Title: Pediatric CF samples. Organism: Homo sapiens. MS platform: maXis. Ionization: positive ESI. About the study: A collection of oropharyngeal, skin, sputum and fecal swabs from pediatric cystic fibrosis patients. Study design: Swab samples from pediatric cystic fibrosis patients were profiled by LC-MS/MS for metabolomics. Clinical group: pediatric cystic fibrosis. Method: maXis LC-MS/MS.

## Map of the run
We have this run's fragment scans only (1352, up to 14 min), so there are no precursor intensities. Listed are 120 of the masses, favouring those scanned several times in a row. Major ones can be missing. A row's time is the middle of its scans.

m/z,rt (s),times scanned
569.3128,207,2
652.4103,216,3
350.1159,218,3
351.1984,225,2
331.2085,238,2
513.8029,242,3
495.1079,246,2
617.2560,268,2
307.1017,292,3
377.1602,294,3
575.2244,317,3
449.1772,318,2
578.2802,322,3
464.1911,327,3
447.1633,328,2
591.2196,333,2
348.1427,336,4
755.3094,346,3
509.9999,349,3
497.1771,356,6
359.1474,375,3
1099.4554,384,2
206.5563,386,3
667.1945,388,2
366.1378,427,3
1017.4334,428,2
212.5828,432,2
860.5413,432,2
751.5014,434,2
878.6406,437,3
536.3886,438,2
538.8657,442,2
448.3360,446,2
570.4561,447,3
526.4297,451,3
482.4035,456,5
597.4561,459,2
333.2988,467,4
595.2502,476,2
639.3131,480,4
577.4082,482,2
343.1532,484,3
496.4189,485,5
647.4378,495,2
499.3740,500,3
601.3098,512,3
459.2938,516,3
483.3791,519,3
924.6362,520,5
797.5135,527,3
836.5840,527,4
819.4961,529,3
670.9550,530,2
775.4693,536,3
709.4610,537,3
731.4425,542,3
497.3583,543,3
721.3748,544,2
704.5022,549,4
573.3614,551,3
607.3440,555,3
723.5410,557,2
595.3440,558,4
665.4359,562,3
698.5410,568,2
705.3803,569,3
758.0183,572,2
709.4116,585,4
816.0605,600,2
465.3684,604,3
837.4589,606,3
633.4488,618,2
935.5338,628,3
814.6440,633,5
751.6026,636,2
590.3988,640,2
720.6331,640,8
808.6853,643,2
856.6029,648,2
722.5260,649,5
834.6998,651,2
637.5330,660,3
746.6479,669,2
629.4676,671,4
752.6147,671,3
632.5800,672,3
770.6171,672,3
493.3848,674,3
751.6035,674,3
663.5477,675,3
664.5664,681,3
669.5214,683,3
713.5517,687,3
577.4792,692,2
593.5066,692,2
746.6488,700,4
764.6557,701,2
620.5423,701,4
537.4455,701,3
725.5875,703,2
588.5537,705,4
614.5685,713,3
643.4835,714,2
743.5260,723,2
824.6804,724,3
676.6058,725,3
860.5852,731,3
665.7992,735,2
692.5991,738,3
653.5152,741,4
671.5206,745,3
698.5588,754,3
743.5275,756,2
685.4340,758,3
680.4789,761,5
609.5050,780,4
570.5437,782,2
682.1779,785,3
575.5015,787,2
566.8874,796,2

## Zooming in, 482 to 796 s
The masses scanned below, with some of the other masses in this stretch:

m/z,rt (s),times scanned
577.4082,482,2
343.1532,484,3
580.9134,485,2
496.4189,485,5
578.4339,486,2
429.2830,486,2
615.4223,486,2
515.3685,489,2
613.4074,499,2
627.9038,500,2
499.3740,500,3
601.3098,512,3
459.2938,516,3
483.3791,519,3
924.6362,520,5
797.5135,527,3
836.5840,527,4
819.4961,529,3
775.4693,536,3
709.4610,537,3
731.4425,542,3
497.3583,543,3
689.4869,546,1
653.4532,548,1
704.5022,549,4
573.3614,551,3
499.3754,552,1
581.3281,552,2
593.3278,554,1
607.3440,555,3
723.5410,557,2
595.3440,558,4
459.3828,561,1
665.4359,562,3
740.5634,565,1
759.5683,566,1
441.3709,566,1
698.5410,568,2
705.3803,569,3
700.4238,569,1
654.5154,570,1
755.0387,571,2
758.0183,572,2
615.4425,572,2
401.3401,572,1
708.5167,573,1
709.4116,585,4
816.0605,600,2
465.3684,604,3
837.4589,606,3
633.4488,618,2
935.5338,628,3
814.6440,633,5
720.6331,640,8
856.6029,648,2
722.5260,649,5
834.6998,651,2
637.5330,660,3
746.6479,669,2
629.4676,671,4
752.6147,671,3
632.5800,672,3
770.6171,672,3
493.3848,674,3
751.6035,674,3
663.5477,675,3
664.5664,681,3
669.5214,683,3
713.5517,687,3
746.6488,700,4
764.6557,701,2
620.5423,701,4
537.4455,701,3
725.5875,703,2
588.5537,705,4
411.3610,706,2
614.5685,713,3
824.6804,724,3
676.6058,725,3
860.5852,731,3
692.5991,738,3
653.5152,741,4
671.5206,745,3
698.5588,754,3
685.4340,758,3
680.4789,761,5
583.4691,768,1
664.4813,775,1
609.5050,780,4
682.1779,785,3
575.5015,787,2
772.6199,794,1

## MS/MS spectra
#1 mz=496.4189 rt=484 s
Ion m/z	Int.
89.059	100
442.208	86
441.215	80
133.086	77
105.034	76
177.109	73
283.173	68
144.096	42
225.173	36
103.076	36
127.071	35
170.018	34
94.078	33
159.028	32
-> Best ion formula, uncertain: C26H58NO7+. Much of the strong signal is not assigned to this ion.

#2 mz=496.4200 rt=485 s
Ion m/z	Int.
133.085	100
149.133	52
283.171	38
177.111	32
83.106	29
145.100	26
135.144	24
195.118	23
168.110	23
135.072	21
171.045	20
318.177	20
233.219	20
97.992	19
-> C26H58NO7+; most likely C26H54O7 as [M+NH4]+. No structure assigned. Much of the strong signal is not assigned to this ion.

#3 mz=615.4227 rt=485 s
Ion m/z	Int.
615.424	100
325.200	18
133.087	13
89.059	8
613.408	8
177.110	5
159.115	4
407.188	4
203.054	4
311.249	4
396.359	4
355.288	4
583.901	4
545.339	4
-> Best ion formula, uncertain: C37H59O7+. A better scan would help confirm this.

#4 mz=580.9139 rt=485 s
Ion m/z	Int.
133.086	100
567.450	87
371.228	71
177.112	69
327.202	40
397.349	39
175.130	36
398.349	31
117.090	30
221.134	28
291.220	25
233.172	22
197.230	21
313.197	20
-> Fragments with one fitting formula: 133.086 C6H13O3+.

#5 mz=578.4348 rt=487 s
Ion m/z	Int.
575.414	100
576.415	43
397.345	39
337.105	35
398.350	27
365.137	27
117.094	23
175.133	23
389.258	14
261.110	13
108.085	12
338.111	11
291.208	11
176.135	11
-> Unassigned.

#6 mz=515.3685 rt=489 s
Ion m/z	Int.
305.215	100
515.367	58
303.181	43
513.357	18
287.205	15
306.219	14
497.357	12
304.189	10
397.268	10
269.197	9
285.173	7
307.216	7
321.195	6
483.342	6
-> Best ion formula, uncertain: C30H52NaO5+. This spectrum alone may not be enough to confirm it. Much of the strong signal is not assigned to this ion.

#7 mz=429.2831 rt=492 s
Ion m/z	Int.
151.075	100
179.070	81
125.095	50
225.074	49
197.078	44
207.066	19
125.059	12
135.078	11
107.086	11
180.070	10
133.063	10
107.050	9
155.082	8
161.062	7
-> Best ion formula, uncertain: C23H41O7+. Another ion of the same compound would help confirm this.
Fragment ions:
- 179.070 C10H11O3+
- 151.075 C9H11O2+
- 125.059 C7H9O2+
- 107.086 C8H11+

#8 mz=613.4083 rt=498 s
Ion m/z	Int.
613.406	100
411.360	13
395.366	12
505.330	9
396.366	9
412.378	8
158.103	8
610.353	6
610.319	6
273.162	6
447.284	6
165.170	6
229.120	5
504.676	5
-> Best ion formula, uncertain: C35H58NaO7+. A better scan would help confirm this.

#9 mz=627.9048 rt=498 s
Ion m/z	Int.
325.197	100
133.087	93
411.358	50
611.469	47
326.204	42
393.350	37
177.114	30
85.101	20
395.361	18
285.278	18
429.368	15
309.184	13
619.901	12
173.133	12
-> Fragments with one fitting formula: 85.101 C6H13+.

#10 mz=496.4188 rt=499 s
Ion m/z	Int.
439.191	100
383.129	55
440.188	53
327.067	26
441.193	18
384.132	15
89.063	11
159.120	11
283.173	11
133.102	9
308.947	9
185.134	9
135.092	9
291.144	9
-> Best ion formula, uncertain: C26H58NO7+. A better scan would help confirm this. Much of the strong signal is not assigned to this ion.

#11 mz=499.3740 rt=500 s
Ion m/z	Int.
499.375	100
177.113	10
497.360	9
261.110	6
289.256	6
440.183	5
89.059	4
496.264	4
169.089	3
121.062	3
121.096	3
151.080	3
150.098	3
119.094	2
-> Best ion formula, uncertain: C30H52NaO4+.

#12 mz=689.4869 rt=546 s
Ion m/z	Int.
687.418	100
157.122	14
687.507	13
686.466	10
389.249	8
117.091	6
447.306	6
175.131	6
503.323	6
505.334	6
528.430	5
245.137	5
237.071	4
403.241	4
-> Fragments with one fitting formula: 157.122 C9H17O2+, 117.091 C6H13O2+.

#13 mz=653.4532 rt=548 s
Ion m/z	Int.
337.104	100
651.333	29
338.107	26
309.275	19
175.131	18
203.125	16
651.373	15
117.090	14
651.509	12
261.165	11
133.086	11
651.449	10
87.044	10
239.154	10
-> Fragments with one fitting formula: 133.086 C6H13O3+, 87.044 C4H7O2+.

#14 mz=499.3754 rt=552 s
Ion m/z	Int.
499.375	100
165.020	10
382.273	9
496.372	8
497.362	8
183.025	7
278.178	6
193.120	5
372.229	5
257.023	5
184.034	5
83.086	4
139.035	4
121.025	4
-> Best ion formula, uncertain: C30H52NaO4+. A better scan would help confirm this.

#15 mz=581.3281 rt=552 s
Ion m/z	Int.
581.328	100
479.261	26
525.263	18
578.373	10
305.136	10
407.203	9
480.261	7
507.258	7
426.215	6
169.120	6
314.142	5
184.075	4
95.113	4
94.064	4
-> Fragments with one fitting formula: 94.064 C6H8N+.

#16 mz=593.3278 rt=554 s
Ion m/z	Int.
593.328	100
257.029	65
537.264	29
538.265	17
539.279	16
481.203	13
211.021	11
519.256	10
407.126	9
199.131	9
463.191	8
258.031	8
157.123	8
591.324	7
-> Neutral losses: C4H8 to 537.264. Fragments with one fitting formula: 157.123 C9H17O2+.

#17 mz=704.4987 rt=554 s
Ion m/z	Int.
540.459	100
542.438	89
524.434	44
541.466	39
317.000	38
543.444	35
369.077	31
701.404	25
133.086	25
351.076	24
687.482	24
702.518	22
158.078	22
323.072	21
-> Neutral losses: C6H12O6 to 524.434. Fragments with one fitting formula: 133.086 C6H13O3+.

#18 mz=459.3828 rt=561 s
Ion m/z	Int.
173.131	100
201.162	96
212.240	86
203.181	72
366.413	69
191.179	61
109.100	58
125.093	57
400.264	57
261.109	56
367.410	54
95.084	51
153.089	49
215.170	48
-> Best ion formula, uncertain: C30H51O3+.

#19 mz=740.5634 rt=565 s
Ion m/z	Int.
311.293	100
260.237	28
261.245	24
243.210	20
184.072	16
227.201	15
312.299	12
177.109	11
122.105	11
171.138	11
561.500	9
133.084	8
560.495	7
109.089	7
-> Tentatively the lipid HexCer 36:3;O3 (C42H77NO9, [M+H]+).
Fragment ions:
- 561.500 C40H65O+
- 311.293 C20H39O2+
- 261.245 C18H31N+•
- 260.237 C18H30N+
- 243.210 C18H27+
- 227.201 C14H27O2+
- 171.138 C10H19O2+

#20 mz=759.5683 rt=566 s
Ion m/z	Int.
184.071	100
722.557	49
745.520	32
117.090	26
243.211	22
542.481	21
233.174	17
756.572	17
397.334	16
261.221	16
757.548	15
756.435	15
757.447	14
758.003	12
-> Best ion formula, uncertain: C42H81NO8P+. What was isolated is the M+1 isotope of that ion.

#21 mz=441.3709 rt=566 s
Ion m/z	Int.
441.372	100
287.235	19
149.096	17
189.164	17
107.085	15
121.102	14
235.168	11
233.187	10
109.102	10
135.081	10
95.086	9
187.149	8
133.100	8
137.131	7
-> Tentatively 11-oxo-alpha-amyrin, CC1CCC2(C)CCC3(C)C(=CC(=O)C4C5(C)CCC(O)C(C)(C)C5CCC43C)C2C1C or a related isomer (C30H48O2, [M+H]+). Class: Prenol lipids.
Fragment ions:
- 441.372 C30H49O2+ (precursor)
- 287.235 C20H31O+
- 235.168 C15H23O2+
- 189.164 C14H21+
- 149.096 C10H13O+
- 135.081 C9H11O+
- 133.100 C10H13+
- 121.102 C9H13+
- 109.102 C8H13+
- 107.085 C8H11+
- 95.086 C7H11+
Candidates for C30H48O2 [M+H]+, with the chance of each:
- 11-oxo-alpha-amyrin, CC1CCC2(C)CCC3(C)C(=CC(=O)C4C5(C)CCC(O)C(C)(C)C5CCC43C)C2C1C, p=0.18
- 11-oxo-beta-amyrin, CC1(C)CCC2(C)CCC3(C)C(=CC(=O)C4C5(C)CCC(O)C(C)(C)C5CCC43C)C2C1, p=0.08
- other, p=0.74

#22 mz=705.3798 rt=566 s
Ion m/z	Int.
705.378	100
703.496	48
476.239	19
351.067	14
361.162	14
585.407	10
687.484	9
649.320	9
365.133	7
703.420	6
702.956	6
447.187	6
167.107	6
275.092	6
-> Best ion formula, uncertain: C36H58NaO12+.

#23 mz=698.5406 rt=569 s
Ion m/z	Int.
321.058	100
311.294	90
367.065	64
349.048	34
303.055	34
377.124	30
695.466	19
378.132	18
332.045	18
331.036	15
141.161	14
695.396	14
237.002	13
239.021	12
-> Best ion formula, uncertain: C36H76NO11+.

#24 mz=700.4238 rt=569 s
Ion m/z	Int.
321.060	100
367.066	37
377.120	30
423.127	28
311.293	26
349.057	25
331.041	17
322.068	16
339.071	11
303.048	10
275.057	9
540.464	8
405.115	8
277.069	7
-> Best ion formula, uncertain: C36H62NO12+. A better scan would help confirm this.
Fragment ions:
- 367.066 C16H15O10+
- 339.071 C15H15O9+
- 322.068 C15H14O8+•
- 321.060 C15H13O8+
- 311.293 C20H39O2+
- 303.048 C15H11O7+
- 277.069 C14H13O6+

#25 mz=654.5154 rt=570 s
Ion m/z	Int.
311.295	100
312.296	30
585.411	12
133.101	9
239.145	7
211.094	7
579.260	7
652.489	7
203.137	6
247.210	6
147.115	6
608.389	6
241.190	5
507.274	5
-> Best ion formula, uncertain: C34H72NO10+. A better scan would help confirm this.
Fragment ions:
- 311.295 C20H39O2+
- 133.101 C10H13+
Candidates for C34H68O10 [M+NH4]+, with the chance of each:
- CCCCCCCCCCCCCCCCCC(=O)OCCOCCOCCOCCOCCOCCOCCOCCO, p=0.24
- CC(C)CCCCCCCCCCCCCCC(=O)OCCOCCOCCOCCOCCOCCOCCOCCO, p=0.03
- other, p=0.73

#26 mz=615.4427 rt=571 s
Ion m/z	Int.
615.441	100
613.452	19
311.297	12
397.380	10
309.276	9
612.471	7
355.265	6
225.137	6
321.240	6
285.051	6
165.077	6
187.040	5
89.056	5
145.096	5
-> Unassigned.

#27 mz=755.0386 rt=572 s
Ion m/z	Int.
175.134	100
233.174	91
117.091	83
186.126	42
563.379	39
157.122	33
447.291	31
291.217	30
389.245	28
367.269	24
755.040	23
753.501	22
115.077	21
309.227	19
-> Fragments with one fitting formula: 157.122 C9H17O2+, 117.091 C6H13O2+.

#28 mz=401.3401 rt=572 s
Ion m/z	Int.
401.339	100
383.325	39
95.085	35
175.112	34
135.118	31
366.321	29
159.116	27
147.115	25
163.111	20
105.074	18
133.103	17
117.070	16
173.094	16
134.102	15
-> Ion formula C27H45O2+; adduct and structure open.

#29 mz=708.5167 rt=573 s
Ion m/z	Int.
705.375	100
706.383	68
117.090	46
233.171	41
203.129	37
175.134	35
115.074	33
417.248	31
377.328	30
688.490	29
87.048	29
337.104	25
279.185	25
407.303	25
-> Best ion formula, uncertain: C37H75NO9P+. A better scan would help confirm this.

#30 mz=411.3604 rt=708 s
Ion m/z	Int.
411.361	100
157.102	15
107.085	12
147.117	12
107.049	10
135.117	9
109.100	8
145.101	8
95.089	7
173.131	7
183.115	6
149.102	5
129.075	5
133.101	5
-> Ion formula C29H47O+; adduct and structure open. Class: Steroids and steroid derivatives.
Fragment ions:
- 411.361 C29H47O+ (precursor)
- 157.102 C12H13+
- 147.117 C11H15+
- 145.101 C11H13+
- 135.117 C10H15+
- 133.101 C10H13+
- 109.100 C8H13+
- 107.085 C8H11+
- 107.049 C7H7O+
Candidates, with the chance of each:
- 1alpha-Hydroxyvitamin D5, C=C1C(=CC=C2CCCC3(C)C2CCC3C(C)CCC(CC)C(C)C)CC(O)CC1O as [M+H-H2O]+, p=0.05
- Stigmasta-7,22E,25-trien-3beta-ol, C=C(C)C(C=CC(C)C1CCC2C3=CCC4CC(O)CCC4(C)C3CCC21C)CC as [M+H]+, p=0.04
- 22-Dehydroclerosterol, C=C(C)C(C=CC(C)C1CCC2C3CC=C4CC(O)CCC4(C)C3CCC12C)CC as [M+H]+, p=0.03
- other, p=0.88

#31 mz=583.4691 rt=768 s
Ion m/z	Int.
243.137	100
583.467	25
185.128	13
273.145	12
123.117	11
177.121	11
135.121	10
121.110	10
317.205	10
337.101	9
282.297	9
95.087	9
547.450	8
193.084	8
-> Fragments with one fitting formula: 123.117 C9H15+.

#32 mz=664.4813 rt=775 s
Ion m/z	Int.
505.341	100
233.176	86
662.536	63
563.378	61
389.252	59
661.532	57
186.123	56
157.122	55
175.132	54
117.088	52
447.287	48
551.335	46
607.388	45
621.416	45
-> Fragments with one fitting formula: 157.122 C9H17O2+.

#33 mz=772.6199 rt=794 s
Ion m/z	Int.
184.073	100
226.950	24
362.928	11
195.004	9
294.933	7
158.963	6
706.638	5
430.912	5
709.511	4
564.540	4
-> ether phosphatidylcholine; PC O-36:2; C44H86NO7P; [M+H]+.
Fragment ions:
- 195.004 C5H8O6P+
- 184.073 C5H15NO4P+

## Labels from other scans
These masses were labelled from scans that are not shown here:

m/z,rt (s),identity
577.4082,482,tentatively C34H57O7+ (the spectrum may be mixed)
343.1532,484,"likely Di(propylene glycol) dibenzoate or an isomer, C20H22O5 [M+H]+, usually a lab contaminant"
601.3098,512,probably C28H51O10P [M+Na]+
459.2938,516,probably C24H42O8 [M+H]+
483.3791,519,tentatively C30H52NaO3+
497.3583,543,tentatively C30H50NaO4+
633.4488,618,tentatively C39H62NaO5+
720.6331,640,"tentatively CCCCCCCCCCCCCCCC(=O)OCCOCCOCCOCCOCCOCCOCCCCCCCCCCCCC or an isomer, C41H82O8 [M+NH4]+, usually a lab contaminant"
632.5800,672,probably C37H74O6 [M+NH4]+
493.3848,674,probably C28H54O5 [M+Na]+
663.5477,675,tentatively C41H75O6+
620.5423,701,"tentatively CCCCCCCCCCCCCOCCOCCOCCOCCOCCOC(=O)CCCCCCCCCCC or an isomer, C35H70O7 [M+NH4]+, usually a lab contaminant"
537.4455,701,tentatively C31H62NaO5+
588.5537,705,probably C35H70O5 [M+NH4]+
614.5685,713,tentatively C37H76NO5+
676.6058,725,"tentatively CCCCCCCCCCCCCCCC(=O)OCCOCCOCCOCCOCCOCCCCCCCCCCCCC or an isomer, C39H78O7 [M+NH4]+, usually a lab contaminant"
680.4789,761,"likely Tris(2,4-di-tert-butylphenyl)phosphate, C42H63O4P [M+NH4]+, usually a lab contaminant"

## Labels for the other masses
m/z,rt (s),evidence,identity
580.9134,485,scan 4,not assigned
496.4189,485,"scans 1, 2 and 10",probably C26H54O7 [M+NH4]+ (the spectrum may be mixed)
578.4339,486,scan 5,not assigned
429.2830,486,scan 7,tentatively C23H41O7+
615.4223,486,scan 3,tentatively C37H59O7+
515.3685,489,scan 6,tentatively C30H52NaO5+ (the spectrum may be mixed)
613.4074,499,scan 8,tentatively C35H58NaO7+
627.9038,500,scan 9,not assigned
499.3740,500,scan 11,tentatively C30H52NaO4+
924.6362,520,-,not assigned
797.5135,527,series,"likely an ethoxylated polymer, in a series with steps of C2H4O"
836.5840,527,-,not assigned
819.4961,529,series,"likely an ethoxylated polymer, in a series with steps of C2H4O"
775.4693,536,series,"likely an ethoxylated polymer, in a series with steps of C2H4O"
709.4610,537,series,"likely an ethoxylated polymer, in a series with steps of C2H4O"
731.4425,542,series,"likely an ethoxylated polymer, in a series with steps of C2H4O"
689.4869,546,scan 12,not assigned
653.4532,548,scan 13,not assigned
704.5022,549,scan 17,not assigned
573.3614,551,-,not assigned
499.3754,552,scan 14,tentatively C30H52NaO4+
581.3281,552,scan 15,not assigned
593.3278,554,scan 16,not assigned
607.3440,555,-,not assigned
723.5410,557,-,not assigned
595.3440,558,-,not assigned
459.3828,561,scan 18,tentatively C30H51O3+
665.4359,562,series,"likely an ethoxylated polymer, in a series with steps of C2H4O"
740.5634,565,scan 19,"tentatively HexCer 36:3;O3, C42H77NO9 [M+H]+"
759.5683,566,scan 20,perhaps an isotope peak of C42H81NO8P+
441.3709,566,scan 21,"tentatively 11-oxo-alpha-amyrin or an isomer, C30H48O2 [M+H]+"
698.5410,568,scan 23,tentatively C36H76NO11+
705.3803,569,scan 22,tentatively C36H58NaO12+
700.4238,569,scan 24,tentatively C36H62NO12+
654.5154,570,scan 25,tentatively C34H72NO10+
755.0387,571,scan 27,not assigned
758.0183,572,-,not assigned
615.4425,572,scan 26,not assigned
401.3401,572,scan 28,probably C27H45O2+
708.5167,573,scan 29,tentatively C37H75NO9P+
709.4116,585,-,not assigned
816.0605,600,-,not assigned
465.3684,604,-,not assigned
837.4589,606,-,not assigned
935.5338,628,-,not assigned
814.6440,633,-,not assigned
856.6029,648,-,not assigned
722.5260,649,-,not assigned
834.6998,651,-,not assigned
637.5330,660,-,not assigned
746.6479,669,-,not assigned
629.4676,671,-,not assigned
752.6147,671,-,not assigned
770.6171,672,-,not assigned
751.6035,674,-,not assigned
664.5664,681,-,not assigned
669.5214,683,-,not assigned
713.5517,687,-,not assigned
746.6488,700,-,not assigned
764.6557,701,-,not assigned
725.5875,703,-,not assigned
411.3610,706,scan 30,C29H47O+
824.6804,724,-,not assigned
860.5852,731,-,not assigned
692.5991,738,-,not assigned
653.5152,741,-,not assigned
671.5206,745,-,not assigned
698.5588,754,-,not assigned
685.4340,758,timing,"probably [M+Na]+ of the molecule that gives 680.4789 (likely Tris(2,4-di-tert-butylphenyl)phosphate), usually a lab contaminant"
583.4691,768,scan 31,not assigned
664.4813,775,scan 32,not assigned
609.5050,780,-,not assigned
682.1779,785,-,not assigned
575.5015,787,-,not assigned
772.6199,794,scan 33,"PC O-36:2, C44H86NO7P [M+H]+"

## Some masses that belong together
- At 761 s, 2 masses probably come from one molecule, likely Tris(2,4-di-tert-butylphenyl)phosphate (C42H63O4P), usually a lab contaminant: 680.4789 [M+NH4]+ and 685.4340 [M+Na]+.